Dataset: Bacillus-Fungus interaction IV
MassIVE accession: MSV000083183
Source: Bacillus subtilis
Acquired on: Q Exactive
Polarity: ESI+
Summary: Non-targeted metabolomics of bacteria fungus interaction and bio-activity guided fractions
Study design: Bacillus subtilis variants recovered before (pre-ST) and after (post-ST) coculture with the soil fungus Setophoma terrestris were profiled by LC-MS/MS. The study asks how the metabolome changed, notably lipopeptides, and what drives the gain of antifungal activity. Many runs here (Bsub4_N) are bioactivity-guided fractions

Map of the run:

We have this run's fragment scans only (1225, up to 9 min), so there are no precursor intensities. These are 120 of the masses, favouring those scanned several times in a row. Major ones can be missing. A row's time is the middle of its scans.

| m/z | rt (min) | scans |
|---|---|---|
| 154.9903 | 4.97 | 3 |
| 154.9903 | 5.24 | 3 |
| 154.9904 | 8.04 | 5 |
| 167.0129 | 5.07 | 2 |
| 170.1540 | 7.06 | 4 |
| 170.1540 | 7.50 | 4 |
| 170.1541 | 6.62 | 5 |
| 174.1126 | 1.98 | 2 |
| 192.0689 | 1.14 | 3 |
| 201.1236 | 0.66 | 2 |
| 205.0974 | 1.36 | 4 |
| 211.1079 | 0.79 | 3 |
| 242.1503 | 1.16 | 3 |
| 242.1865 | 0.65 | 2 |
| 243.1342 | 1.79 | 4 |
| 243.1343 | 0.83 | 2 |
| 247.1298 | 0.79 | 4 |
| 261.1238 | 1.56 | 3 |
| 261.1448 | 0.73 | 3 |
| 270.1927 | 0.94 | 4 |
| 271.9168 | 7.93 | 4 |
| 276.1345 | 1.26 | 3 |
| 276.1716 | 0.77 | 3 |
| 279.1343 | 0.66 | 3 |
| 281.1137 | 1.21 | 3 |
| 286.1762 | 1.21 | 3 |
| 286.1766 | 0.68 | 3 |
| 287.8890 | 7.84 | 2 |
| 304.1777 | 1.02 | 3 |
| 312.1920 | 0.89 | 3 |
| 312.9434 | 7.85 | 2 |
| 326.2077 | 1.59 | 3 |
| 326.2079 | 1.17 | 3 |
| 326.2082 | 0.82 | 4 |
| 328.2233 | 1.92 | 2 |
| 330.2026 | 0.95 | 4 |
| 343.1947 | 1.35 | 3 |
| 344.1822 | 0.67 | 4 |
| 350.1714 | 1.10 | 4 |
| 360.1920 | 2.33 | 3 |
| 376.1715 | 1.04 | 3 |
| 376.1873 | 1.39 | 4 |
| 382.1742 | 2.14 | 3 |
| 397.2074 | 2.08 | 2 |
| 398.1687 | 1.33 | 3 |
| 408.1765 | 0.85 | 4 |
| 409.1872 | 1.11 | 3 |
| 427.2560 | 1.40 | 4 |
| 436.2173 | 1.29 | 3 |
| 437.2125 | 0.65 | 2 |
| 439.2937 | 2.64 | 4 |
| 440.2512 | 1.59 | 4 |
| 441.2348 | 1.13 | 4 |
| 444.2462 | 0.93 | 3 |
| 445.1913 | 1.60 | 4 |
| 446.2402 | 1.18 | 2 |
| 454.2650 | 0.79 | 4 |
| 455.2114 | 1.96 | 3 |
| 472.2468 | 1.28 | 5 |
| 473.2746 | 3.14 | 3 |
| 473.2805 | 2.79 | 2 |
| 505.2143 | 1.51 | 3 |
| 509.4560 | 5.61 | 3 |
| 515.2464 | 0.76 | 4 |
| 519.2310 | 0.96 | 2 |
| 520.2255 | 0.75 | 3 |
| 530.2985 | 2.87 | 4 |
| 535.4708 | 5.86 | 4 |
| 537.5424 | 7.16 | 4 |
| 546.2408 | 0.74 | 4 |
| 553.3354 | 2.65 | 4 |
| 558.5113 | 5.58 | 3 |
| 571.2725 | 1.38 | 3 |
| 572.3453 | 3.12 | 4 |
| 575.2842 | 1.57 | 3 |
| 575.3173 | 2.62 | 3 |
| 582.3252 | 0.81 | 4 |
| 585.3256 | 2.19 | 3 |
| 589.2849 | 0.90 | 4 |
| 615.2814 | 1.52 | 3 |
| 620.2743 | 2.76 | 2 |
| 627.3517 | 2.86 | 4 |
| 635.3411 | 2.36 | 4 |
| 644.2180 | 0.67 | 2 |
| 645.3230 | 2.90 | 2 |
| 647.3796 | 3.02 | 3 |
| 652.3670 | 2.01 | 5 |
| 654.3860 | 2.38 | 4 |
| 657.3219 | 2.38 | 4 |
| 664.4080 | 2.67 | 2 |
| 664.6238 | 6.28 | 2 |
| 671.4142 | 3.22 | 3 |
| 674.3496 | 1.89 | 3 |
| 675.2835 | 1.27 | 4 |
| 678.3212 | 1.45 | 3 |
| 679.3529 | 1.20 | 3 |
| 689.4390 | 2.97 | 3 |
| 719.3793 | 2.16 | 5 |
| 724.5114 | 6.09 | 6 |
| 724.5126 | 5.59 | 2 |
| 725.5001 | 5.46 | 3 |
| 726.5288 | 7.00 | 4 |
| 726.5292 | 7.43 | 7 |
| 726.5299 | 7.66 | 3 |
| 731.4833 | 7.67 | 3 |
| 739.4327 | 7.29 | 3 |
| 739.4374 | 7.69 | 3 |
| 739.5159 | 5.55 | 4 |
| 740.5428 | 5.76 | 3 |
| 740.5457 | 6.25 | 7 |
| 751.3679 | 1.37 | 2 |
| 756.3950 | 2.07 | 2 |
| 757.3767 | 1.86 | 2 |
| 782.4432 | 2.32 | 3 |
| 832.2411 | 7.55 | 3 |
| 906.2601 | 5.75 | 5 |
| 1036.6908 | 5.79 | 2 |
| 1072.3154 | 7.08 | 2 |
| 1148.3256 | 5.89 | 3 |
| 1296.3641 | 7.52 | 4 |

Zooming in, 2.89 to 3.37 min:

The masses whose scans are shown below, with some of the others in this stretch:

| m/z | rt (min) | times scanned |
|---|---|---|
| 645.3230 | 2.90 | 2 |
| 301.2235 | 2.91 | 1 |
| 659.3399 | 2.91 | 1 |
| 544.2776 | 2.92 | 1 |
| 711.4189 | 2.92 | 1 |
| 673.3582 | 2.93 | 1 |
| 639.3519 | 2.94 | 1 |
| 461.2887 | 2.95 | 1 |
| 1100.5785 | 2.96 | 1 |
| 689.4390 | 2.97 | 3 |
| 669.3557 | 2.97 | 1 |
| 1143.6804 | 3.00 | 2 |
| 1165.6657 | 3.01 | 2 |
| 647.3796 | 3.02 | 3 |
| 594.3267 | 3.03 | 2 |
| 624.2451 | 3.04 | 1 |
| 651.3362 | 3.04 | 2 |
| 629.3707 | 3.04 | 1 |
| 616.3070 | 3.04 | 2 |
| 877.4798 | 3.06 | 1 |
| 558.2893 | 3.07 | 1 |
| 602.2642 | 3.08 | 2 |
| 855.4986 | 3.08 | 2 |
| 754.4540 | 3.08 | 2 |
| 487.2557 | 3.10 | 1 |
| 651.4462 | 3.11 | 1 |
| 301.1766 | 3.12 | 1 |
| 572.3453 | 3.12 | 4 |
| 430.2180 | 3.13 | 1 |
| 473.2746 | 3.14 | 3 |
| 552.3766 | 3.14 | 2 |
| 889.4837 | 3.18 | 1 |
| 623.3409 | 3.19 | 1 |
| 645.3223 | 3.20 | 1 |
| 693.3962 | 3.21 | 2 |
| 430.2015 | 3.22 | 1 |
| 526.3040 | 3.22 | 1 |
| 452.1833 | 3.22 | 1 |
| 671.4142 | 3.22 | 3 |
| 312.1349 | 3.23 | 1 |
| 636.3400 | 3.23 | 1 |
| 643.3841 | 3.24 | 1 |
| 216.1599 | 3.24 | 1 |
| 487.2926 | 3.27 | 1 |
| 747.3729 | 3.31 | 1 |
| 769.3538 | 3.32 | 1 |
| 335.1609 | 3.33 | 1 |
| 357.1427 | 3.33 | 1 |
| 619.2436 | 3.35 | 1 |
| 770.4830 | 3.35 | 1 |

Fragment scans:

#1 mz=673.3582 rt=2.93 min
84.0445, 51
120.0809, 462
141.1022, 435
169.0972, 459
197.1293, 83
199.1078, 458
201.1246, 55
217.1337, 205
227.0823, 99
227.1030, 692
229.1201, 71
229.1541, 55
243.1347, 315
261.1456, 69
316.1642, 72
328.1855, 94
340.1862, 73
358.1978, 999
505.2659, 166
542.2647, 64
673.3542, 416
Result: Low-mass fragments fit 169.0972 C8H13N2O2+, 141.1022 C7H13N2O+, 120.0809 C8H10N+, 84.0445 C4H6NO+. Possible markers: 120.0809 (phenylalanine immonium). Formula: undetermined. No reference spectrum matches.

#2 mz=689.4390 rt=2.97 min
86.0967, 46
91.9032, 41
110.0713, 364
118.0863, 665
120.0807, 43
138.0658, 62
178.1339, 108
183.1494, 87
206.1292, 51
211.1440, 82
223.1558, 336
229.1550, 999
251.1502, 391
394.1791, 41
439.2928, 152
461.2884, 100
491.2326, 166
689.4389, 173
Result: [M+H]+ of C34H56N8O7; a weak lead is CC(C)CC(NC(=O)C1CCCN1C(=O)C(CC(C)C)NC(=O)C1CCCN1C(=O)C(CC(C)C)NC(=O)C(N)Cc1cnc[nH]1)C(=O)O or something close to it.
Assigned peaks:
  86.0967 C5H12N+
  110.0713 C5H8N3+
  118.0863 C5H12NO2+
  120.0807 C8H10N+
  138.0658 C6H8N3O+
  178.1339 C10H16N3+
  183.1494 C10H19N2O+
  206.1292 C11H16N3O+
  211.1440 C11H19N2O2+
  223.1558 C11H19N4O+
  229.1550 C11H21N2O3+
  689.4389 C34H57N8O7+ (precursor)
Possible structures for C34H56N8O7 [M+H]+ (probability):
  15% CC(C)CC(NC(=O)C1CCCN1C(=O)C(CC(C)C)NC(=O)C1CCCN1C(=O)C(CC(C)C)NC(=O)C(N)Cc1cnc[nH]1)C(=O)O
  4% CC(C)CC(N)C(=O)NC(Cc1cnc[nH]1)C(=O)NC(CC(C)C)C(=O)N1CCCC1C(=O)NC(CC(C)C)C(=O)N1CCCC1C(=O)O
  81% none of these

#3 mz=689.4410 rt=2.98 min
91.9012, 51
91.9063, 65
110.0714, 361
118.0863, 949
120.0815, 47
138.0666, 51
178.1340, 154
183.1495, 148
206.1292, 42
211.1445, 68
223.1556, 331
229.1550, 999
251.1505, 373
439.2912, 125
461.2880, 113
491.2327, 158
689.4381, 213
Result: Low-mass fragments fit 118.0863 C5H12NO2+, 110.0714 C5H8N3+. Possible markers: 110.0714 (histidine immonium). Formula: undetermined. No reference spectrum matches.

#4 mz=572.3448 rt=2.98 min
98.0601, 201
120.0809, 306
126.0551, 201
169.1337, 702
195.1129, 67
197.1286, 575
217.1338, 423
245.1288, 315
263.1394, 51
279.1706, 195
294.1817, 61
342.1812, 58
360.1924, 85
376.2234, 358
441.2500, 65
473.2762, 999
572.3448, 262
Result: [M+H]+ of C30H45N5O6; a weak lead is CC(C)CC(NC(=O)C(Cc1ccccc1)NC(=O)C1CCCN1C(=O)C1CCCN1C(=O)C(N)C(C)C)C(=O)O or something close to it.
Assigned peaks:
  98.0601 C5H8NO+
  120.0809 C8H10N+
  126.0551 C6H8NO2+
  169.1337 C9H17N2O+
  195.1129 C10H15N2O2+
  197.1286 C10H17N2O2+
  217.1338 C13H17N2O+
  245.1288 C14H17N2O2+
  263.1394 C14H19N2O3+
  279.1706 C15H23N2O3+
  294.1817 C15H24N3O3+
  342.1812 C19H24N3O3+
  360.1924 C19H26N3O4+
  376.2234 C20H30N3O4+ (loss of C10H16N2O2)
  441.2500 C24H33N4O4+ (loss of C6H13NO2)
  473.2762 C25H37N4O5+ (loss of C5H9NO)
  572.3448 C30H46N5O6+ (precursor)

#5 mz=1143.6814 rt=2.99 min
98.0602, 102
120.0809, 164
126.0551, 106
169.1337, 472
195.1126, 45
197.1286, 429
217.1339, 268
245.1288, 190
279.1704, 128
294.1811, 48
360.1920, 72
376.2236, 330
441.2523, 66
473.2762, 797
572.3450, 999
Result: Composition C60H91N10O12+; not identified further.
Assigned peaks:
  98.0602 C5H8NO+
  120.0809 C8H10N+
  126.0551 C6H8NO2+
  169.1337 C9H17N2O+
  195.1126 C10H15N2O2+
  197.1286 C10H17N2O2+
  217.1339 C13H17N2O+
  245.1288 C14H17N2O2+
  279.1704 C15H23N2O3+
  294.1811 C15H24N3O3+

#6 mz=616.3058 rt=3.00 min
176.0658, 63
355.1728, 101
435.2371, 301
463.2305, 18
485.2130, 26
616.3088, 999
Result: Appears at about the same time as scan 4, and together they fit one molecule, C30H45N5O6, as [M+H]+ there and [M+2Na-H]+ here. From this scan alone: Ranked ion formulas (unconfirmed): C32H46N3O7S+, score 0.08. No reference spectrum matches.

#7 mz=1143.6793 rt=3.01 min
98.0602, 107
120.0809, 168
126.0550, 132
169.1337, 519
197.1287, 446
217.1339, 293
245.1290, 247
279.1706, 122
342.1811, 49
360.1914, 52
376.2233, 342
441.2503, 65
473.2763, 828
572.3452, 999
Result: Composition C60H91N10O12+; not identified further. Likely class: Polypeptides.
Assigned peaks:
  98.0602 C5H8NO+
  120.0809 C8H10N+
  126.0550 C6H8NO2+
  169.1337 C9H17N2O+
  197.1287 C10H17N2O2+
  217.1339 C13H17N2O+
  245.1290 C14H17N2O2+
  279.1706 C15H23N2O3+
  342.1811 C19H24N3O3+
  360.1914 C19H26N3O4+

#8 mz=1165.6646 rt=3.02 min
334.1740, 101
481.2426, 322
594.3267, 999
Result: Composition C60H90N10NaO12+; not identified further. Another ion of the same compound would help confirm this. Some main peaks are unassigned, so the spectrum may be mixed.

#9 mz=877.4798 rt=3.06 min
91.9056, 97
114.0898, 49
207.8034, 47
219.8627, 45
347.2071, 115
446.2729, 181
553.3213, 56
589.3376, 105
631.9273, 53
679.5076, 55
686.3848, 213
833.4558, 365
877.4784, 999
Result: Tentative composition C43H66N8NaO10+.
Assigned peaks:
  686.3848 C32H53N7NaO8+ (loss of C11H13NO2)
  877.4784 C43H66N8NaO10+ (precursor)

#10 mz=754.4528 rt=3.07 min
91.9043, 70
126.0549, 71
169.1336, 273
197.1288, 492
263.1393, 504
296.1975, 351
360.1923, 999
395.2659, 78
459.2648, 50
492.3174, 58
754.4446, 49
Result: Tentative composition C39H60N7O8+.
Assigned peaks:
  126.0549 C6H8NO2+
  169.1336 C9H17N2O+
  197.1288 C10H17N2O2+
  263.1393 C14H19N2O3+
  296.1975 C15H26N3O3+
  459.2648 C29H35N2O3+
  492.3174 C25H42N5O5+
  754.4446 C39H60N7O8+ (precursor)
Possible structures for C39H59N7O8 [M+H]+ (probability):
  7% CC(C)C(NC(=O)C1CCCN1)C(=O)NC(C(=O)NC(C(=O)N1CCCC1C(=O)N1CCCC1C(=O)NC(Cc1ccccc1)C(=O)O)C(C)C)C(C)C (in silico)
  3% CC(C)C(N)C(=O)N1CCCC1C(=O)NC(C(=O)NC(C(=O)N1CCCC1C(=O)N1CCCC1C(=O)NC(Cc1ccccc1)C(=O)O)C(C)C)C(C)C (in silico)
  90% none of these

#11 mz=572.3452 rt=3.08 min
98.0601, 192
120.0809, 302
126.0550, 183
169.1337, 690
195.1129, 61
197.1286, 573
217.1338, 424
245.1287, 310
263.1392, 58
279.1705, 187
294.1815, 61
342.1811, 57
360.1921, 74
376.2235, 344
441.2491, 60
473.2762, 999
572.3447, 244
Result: [M+H]+ of C30H45N5O6; a weak lead is CC(C)CC(NC(=O)C(Cc1ccccc1)NC(=O)C1CCCN1C(=O)C1CCCN1C(=O)C(N)C(C)C)C(=O)O or something close to it. Likely class: Polypeptides.
Assigned peaks:
  98.0601 C5H8NO+
  120.0809 C8H10N+
  126.0550 C6H8NO2+
  169.1337 C9H17N2O+
  195.1129 C10H15N2O2+
  197.1286 C10H17N2O2+
  217.1338 C13H17N2O+
  245.1287 C14H17N2O2+
  263.1392 C14H19N2O3+
  279.1705 C15H23N2O3+
  294.1815 C15H24N3O3+
  342.1811 C19H24N3O3+
  360.1921 C19H26N3O4+
  376.2235 C20H30N3O4+ (loss of C10H16N2O2)
  441.2491 C24H33N4O4+ (loss of C6H13NO2)
  473.2762 C25H37N4O5+ (loss of C5H9NO)
  572.3447 C30H46N5O6+ (precursor)

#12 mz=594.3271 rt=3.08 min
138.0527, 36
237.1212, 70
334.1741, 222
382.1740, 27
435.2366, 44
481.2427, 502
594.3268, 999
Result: [M+Na]+ of C30H45N5O6; a weak lead is CC(C)CC(NC(=O)C(Cc1ccccc1)NC(=O)C1CCCN1C(=O)C1CCCN1C(=O)C(N)C(C)C)C(=O)O or something close to it. Likely class: Polypeptides.
Assigned peaks:
  138.0527 C5H9NNaO2+
  237.1212 C10H18N2NaO3+
  334.1741 C15H25N3NaO4+
  435.2366 C23H32N4NaO3+ (loss of C7H13NO3)
  481.2427 C24H34N4NaO5+ (loss of C6H11NO)
  594.3268 C30H45N5NaO6+ (precursor)
Possible structures for C30H45N5O6 [M+Na]+ (probability):
  37% CC(C)CC(NC(=O)C(Cc1ccccc1)NC(=O)C1CCCN1C(=O)C1CCCN1C(=O)C(N)C(C)C)C(=O)O
  7% CCC(C)C(NC(=O)C(Cc1ccccc1)NC(=O)C1CCCN1C(=O)C1CCCN1C(=O)C(N)C(C)C)C(=O)O (in silico)
  56% none of these

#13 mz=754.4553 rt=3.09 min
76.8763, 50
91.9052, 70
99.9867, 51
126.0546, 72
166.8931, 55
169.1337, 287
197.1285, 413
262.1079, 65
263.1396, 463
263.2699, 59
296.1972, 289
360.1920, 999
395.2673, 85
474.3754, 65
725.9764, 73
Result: Tentative composition C39H60N7O8+.
Assigned peaks:
  126.0546 C6H8NO2+
  169.1337 C9H17N2O+
  197.1285 C10H17N2O2+
  263.1396 C14H19N2O3+
  296.1972 C15H26N3O3+
Possible structures for C39H59N7O8 [M+H]+ (probability):
  7% CC(C)C(NC(=O)C1CCCN1)C(=O)NC(C(=O)NC(C(=O)N1CCCC1C(=O)N1CCCC1C(=O)NC(Cc1ccccc1)C(=O)O)C(C)C)C(C)C (in silico)
  3% CC(C)C(N)C(=O)N1CCCC1C(=O)NC(C(=O)NC(C(=O)N1CCCC1C(=O)N1CCCC1C(=O)NC(Cc1ccccc1)C(=O)O)C(C)C)C(C)C (in silico)
  90% none of these

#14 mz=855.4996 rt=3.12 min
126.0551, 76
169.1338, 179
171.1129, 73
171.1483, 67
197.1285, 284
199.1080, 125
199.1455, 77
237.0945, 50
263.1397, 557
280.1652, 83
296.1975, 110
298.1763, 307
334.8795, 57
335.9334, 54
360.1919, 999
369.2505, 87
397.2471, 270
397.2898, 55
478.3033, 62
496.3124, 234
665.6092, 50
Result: [M+H]+ of C43H66N8O10; a weak lead is CC(C)C(NC(=O)C(NC(=O)C1CCCN1C(=O)C(N)C(C)O)C(C)C)C(=O)NC(C(=O)N1CCCC1C(=O)N1CCCC1C(=O)NC(Cc1ccccc1)C(=O)O)C(C)C or something close to it.
Assigned peaks:
  126.0551 C6H8NO2+
  169.1338 C9H17N2O+
  171.1129 C8H15N2O2+
  197.1285 C10H17N2O2+
  199.1080 C9H15N2O3+
  263.1397 C14H19N2O3+
  280.1652 C14H22N3O3+
  296.1975 C15H26N3O3+
  298.1763 C14H24N3O4+
  360.1919 C19H26N3O4+
  397.2471 C20H29N8O+

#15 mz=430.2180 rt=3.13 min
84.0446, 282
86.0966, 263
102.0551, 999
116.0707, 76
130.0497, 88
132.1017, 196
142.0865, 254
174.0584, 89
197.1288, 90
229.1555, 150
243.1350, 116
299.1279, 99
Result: Low-mass fragments fit 142.0865 C7H12NO2+, 130.0497 C5H8NO3+, 116.0707 C5H10NO2+, 102.0551 C4H8NO2+, 86.0966 C5H12N+, 84.0446 C4H6NO+. Possible markers: 86.0966 (leucine or isoleucine immonium), 84.0446 (glutamate or glutamine fragment). Ranked ion formulas (unconfirmed): C19H32N3O8+, score 0.17. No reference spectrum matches.

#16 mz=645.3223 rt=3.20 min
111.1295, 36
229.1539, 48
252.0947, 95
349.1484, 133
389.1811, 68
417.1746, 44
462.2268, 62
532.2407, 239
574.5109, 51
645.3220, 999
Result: C29H46N6NaO9+; most likely C29H46N6O9 as [M+Na]+. No structure assigned.

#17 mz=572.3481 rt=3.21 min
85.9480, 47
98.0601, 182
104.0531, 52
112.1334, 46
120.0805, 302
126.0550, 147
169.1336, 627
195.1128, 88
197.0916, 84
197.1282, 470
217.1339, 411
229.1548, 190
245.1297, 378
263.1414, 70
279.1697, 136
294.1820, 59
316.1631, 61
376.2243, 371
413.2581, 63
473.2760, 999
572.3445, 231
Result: [M+H]+ of C30H45N5O6; a weak lead is CC(C)CC(NC(=O)C(Cc1ccccc1)NC(=O)C1CCCN1C(=O)C1CCCN1C(=O)C(N)C(C)C)C(=O)O or something close to it. Likely class: Polypeptides.
Assigned peaks:
  98.0601 C5H8NO+
  120.0805 C8H10N+
  126.0550 C6H8NO2+
  169.1336 C9H17N2O+
  195.1128 C10H15N2O2+
  197.0916 C9H13N2O3+
  197.1282 C10H17N2O2+
  217.1339 C13H17N2O+
  229.1548 C11H21N2O3+
  245.1297 C14H17N2O2+
  279.1697 C15H23N2O3+
  294.1820 C15H24N3O3+
  376.2243 C20H30N3O4+ (loss of C10H16N2O2)
  413.2581 C28H33N2O+
  473.2760 C25H37N4O5+ (loss of C5H9NO)
  572.3445 C30H46N5O6+ (precursor)

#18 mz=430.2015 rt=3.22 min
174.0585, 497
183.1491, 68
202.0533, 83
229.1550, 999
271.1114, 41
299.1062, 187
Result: C19H32N3O6S+; most likely C19H31N3O6S as [M+H]+. No structure assigned.
Assigned peaks:
  174.0585 C7H12NO2S+
  183.1491 C10H19N2O+
  202.0533 C8H12NO3S+
  229.1550 C11H21N2O3+
  271.1114 C12H19N2O3S+ (loss of C7H13NO3)
  299.1062 C13H19N2O4S+ (loss of C6H13NO2)

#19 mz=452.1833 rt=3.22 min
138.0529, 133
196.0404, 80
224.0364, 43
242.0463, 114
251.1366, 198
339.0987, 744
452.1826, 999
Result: Elutes with scan 18, and together they fit one molecule, C19H31N3O6S, as [M+H]+ there and [M+Na]+ here. The ion is then C19H31N3NaO6S+.
Assigned peaks:
  138.0529 C5H9NNaO2+
  224.0364 C8H11NNaO3S+
  242.0463 C8H13NNaO4S+
  251.1366 C11H20N2NaO3+
  339.0987 C13H20N2NaO5S+ (loss of C6H11NO)
  452.1826 C19H31N3NaO6S+ (precursor)

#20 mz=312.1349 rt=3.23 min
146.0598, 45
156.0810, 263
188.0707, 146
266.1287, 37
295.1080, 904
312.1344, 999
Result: C17H18N3O3+; most likely C17H17N3O3 as [M+H]+. No structure assigned.
Assigned peaks:
  146.0598 C9H8NO+ (loss of C8H10N2O2)
  156.0810 C11H10N+ (loss of C6H8N2O3)
  188.0707 C11H10NO2+ (loss of C6H8N2O)
  266.1287 C16H16N3O+ (loss of CH2O2)
  295.1080 C17H15N2O3+ (loss of NH3)
  312.1344 C17H18N3O3+ (precursor)

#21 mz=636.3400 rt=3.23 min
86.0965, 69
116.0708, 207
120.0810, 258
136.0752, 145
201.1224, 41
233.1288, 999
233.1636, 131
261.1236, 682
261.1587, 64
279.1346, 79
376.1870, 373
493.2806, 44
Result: C34H46N5O7+; most likely C34H45N5O7 as [M+H]+. No structure assigned.
Assigned peaks:
  86.0965 C5H12N+
  116.0708 C5H10NO2+
  120.0810 C8H10N+
  136.0752 C8H10NO+
  233.1288 C13H17N2O2+
  233.1636 C12H19N5+•
  261.1236 C14H17N2O3+
  279.1346 C14H19N2O4+
  376.1870 C19H26N3O5+
  493.2806 C28H37N4O4+ (loss of C6H9NO3)
Possible structures for C34H45N5O7 [M+H]+ (probability):
  6% CC(C)CC(NC(=O)C(N)Cc1ccccc1)C(=O)N1CCCC1C(=O)NC(Cc1ccc(O)cc1)C(=O)N1CCCC1C(=O)O (in silico)
  5% CCC(C)C(NC(=O)C(N)Cc1ccccc1)C(=O)N1CCCC1C(=O)NC(Cc1ccc(O)cc1)C(=O)N1CCCC1C(=O)O (in silico)
  89% none of these

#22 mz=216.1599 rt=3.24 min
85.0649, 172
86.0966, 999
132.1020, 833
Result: C11H22NO3+; most likely C11H21NO3 as [M+H]+. No structure assigned. Likely class: Carboxylic acids and derivatives.
Assigned peaks:
  85.0649 C5H9O+ (loss of C6H13NO2)
  86.0966 C5H12N+ (loss of C6H10O3)
  132.1020 C6H14NO2+ (loss of C5H8O)
Possible structures for C11H21NO3 [M+H]+ (probability):
  5% 4-methyl-2-(3-methylbutanoylamino)pentanoic acid, CC(C)CC(=O)NC(CC(C)C)C(=O)O (in silico)
  5% 4-methyl-2-(2-methylbutanoylamino)pentanoic acid, CCC(C)C(=O)NC(CC(C)C)C(=O)O
  90% none of these

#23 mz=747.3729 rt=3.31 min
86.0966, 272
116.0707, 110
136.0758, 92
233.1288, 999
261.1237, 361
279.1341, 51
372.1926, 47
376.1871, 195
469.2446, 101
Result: C39H51N6O9+; most likely C39H50N6O9 as [M+H]+. No structure assigned.
Assigned peaks:
  86.0966 C5H12N+
  116.0707 C5H10NO2+
  136.0758 C8H10NO+
  233.1288 C13H17N2O2+
  261.1237 C14H17N2O3+
  279.1341 C14H19N2O4+
  372.1926 C20H26N3O4+
  376.1871 C19H26N3O5+
Possible structures for C39H50N6O9 [M+H]+ (probability):
  18% CC(C)CC(NC(=O)C(Cc1ccccc1)NC(=O)C1CCC(=O)N1)C(=O)N1CCCC1C(=O)NC(Cc1ccc(O)cc1)C(=O)N1CCCC1C(=O)O (in silico)
  82% none of these

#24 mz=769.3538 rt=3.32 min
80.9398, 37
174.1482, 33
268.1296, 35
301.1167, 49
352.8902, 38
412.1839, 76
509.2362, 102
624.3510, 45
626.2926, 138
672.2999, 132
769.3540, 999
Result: Comes out with scan 23, and the two masses fit one molecule, C39H50N6O9, as [M+H]+ there and [M+Na]+ here. The ion is then C39H50N6NaO9+.
Assigned peaks:
  174.1482 C9H20NO2+
  268.1296 C12H18N3O4+
  672.2999 C34H43N5NaO8+ (loss of C5H7NO)
  769.3540 C39H50N6NaO9+ (precursor)

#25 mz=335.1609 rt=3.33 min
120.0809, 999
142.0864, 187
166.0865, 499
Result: C17H23N2O5+; most likely C17H22N2O5 as [M+H]+. No structure assigned.
Assigned peaks:
  120.0809 C8H10N+
  142.0864 C7H12NO2+ (loss of C10H11NO3)
  166.0865 C9H12NO2+ (loss of C8H11NO3)
Possible structures for C17H22N2O5 [M+H]+ (probability):
  20% CC(=O)C(=O)NC(C(=O)NC(Cc1ccccc1)C(=O)O)C(C)C (in silico)
  80% none of these

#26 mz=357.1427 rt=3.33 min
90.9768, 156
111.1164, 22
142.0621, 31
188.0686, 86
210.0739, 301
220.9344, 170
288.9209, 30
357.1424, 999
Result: Appears at about the same time as scan 25, and together they fit one molecule, C17H22N2O5, as [M+H]+ there and [M+Na]+ here. So this ion is probably C17H22N2NaO5+.
Assigned peaks:
  111.1164 C8H15+
  142.0621 C8H9NNa+
  188.0686 C9H11NNaO2+ (loss of C8H11NO3)
  210.0739 C8H13NNaO4+ (loss of C9H9NO)
  357.1424 C17H22N2NaO5+ (precursor)

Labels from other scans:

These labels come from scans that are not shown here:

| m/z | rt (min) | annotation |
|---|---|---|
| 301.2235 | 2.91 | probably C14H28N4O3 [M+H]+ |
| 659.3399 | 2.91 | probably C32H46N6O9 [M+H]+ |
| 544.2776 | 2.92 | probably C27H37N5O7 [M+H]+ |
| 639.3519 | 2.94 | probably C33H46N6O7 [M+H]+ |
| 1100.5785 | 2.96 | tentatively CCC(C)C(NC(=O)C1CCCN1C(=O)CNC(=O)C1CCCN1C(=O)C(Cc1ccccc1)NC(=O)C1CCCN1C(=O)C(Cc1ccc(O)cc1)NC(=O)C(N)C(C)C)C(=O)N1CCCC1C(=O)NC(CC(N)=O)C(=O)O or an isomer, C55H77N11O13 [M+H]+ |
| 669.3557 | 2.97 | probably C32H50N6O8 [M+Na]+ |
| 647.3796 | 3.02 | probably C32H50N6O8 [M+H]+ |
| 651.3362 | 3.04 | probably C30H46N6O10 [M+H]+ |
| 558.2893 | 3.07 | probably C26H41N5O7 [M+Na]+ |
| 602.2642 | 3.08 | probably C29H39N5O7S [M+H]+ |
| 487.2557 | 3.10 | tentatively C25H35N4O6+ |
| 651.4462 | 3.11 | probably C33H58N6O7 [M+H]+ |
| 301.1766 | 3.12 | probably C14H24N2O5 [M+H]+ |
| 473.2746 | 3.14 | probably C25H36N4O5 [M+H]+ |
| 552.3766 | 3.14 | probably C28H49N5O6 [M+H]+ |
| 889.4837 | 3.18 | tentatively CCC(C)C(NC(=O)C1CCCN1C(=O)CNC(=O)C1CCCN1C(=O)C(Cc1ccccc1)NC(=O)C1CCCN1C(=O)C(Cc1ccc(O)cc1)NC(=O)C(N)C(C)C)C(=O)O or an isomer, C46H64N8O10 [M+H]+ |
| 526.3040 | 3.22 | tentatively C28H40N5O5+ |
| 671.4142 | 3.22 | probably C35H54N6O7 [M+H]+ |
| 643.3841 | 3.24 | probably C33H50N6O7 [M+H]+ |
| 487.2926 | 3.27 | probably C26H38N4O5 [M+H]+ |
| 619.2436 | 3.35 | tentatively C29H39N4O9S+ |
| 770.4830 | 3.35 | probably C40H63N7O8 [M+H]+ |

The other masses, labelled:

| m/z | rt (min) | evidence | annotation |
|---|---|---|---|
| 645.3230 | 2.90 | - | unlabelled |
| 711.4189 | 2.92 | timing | probably [M+Na]+ of the molecule that gives 689.4390 (C34H56N8O7) |
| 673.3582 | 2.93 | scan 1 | unlabelled |
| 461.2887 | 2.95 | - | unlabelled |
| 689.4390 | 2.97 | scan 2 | tentatively CC(C)CC(NC(=O)C1CCCN1C(=O)C(CC(C)C)NC(=O)C1CCCN1C(=O)C(CC(C)C)NC(=O)C(N)Cc1cnc[nH]1)C(=O)O or an isomer, C34H56N8O7 [M+H]+ |
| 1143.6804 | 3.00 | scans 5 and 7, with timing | probably [2M+H]+ of the molecule that gives 594.3267 (C30H45N5O6) |
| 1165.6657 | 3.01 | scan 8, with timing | probably [2M+Na]+ of the molecule that gives 594.3267 (C30H45N5O6) |
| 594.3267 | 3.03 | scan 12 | tentatively CC(C)CC(NC(=O)C(Cc1ccccc1)NC(=O)C1CCCN1C(=O)C1CCCN1C(=O)C(N)C(C)C)C(=O)O or an isomer, C30H45N5O6 [M+Na]+ |
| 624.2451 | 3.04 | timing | probably [M+Na]+ of the molecule that gives 602.2642 (C29H39N5O7S) |
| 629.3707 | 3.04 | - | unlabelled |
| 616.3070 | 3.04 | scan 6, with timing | probably [M+2Na-H]+ of the molecule that gives 572.3453 (C30H45N5O6) |
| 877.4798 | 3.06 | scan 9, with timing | probably [M+Na]+ of the molecule that gives 855.4986 (C43H66N8O10) |
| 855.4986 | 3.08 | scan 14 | tentatively CC(C)C(NC(=O)C(NC(=O)C1CCCN1C(=O)C(N)C(C)O)C(C)C)C(=O)NC(C(=O)N1CCCC1C(=O)N1CCCC1C(=O)NC(Cc1ccccc1)C(=O)O)C(C)C or an isomer, C43H66N8O10 [M+H]+ |
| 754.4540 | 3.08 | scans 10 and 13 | tentatively C39H60N7O8+ |
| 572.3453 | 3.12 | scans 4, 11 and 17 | tentatively CC(C)CC(NC(=O)C(Cc1ccccc1)NC(=O)C1CCCN1C(=O)C1CCCN1C(=O)C(N)C(C)C)C(=O)O or an isomer, C30H45N5O6 [M+H]+ |
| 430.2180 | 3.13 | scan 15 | unlabelled |
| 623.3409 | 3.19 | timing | probably [M+H]+ of the molecule that gives 645.3223 (C29H46N6O9) |
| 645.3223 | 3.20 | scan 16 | probably C29H46N6O9 [M+Na]+ |
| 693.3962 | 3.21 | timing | probably [M+Na]+ of the molecule that gives 671.4142 (C35H54N6O7) |
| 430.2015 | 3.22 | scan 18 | probably C19H31N3O6S [M+H]+ |
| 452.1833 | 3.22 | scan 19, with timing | probably [M+Na]+ of the molecule that gives 430.2015 (C19H31N3O6S) |
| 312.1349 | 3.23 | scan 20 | probably C17H17N3O3 [M+H]+ |
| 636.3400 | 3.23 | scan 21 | probably C34H45N5O7 [M+H]+ |
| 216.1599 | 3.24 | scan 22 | probably C11H21NO3 [M+H]+ |
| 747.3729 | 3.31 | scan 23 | probably C39H50N6O9 [M+H]+ |
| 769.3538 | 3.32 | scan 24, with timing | probably [M+Na]+ of the molecule that gives 747.3729 (C39H50N6O9) |
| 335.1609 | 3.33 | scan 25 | probably C17H22N2O5 [M+H]+ |
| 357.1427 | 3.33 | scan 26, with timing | probably [M+Na]+ of the molecule that gives 335.1609 (C17H22N2O5) |

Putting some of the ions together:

- At 2.97 min, 2 masses probably come from one molecule, tentatively CC(C)CC(NC(=O)C1CCCN1C(=O)C(CC(C)C)NC(=O)C1CCCN1C(=O)C(CC(C)C)NC(=O)C(N)Cc1cnc[nH]1)C(=O)O or an isomer (C34H56N8O7): 689.4390 [M+H]+ and 711.4189 [M+Na]+.
- At 3.03 min, 3 masses probably come from one molecule, tentatively CC(C)CC(NC(=O)C(Cc1ccccc1)NC(=O)C1CCCN1C(=O)C1CCCN1C(=O)C(N)C(C)C)C(=O)O or an isomer (C30H45N5O6): 594.3267 [M+Na]+, 1143.6804 [2M+H]+ and 1165.6657 [2M+Na]+.
- At 3.08 min, 2 masses probably come from one molecule, C29H39N5O7S: 602.2642 [M+H]+ and 624.2451 [M+Na]+.
- At 3.08 min, 2 masses probably come from one molecule, tentatively CC(C)C(NC(=O)C(NC(=O)C1CCCN1C(=O)C(N)C(C)O)C(C)C)C(=O)NC(C(=O)N1CCCC1C(=O)N1CCCC1C(=O)NC(Cc1ccccc1)C(=O)O)C(C)C or an isomer (C43H66N8O10): 855.4986 [M+H]+ and 877.4798 [M+Na]+.
- At 3.12 min, 2 masses probably come from one molecule, tentatively CC(C)CC(NC(=O)C(Cc1ccccc1)NC(=O)C1CCCN1C(=O)C1CCCN1C(=O)C(N)C(C)C)C(=O)O or an isomer (C30H45N5O6): 572.3453 [M+H]+ and 616.3070 [M+2Na-H]+.
- At 3.20 min, 2 masses probably come from one molecule, C29H46N6O9: 645.3223 [M+Na]+ and 623.3409 [M+H]+.
- At 3.22 min, 2 masses probably come from one molecule, C19H31N3O6S: 430.2015 [M+H]+ and 452.1833 [M+Na]+.
- At 3.22 min, 2 masses probably come from one molecule, C35H54N6O7: 671.4142 [M+H]+ and 693.3962 [M+Na]+.
- At 3.31 min, 2 masses probably come from one molecule, C39H50N6O9: 747.3729 [M+H]+ and 769.3538 [M+Na]+.
- At 3.33 min, 2 masses probably come from one molecule, C17H22N2O5: 335.1609 [M+H]+ and 357.1427 [M+Na]+.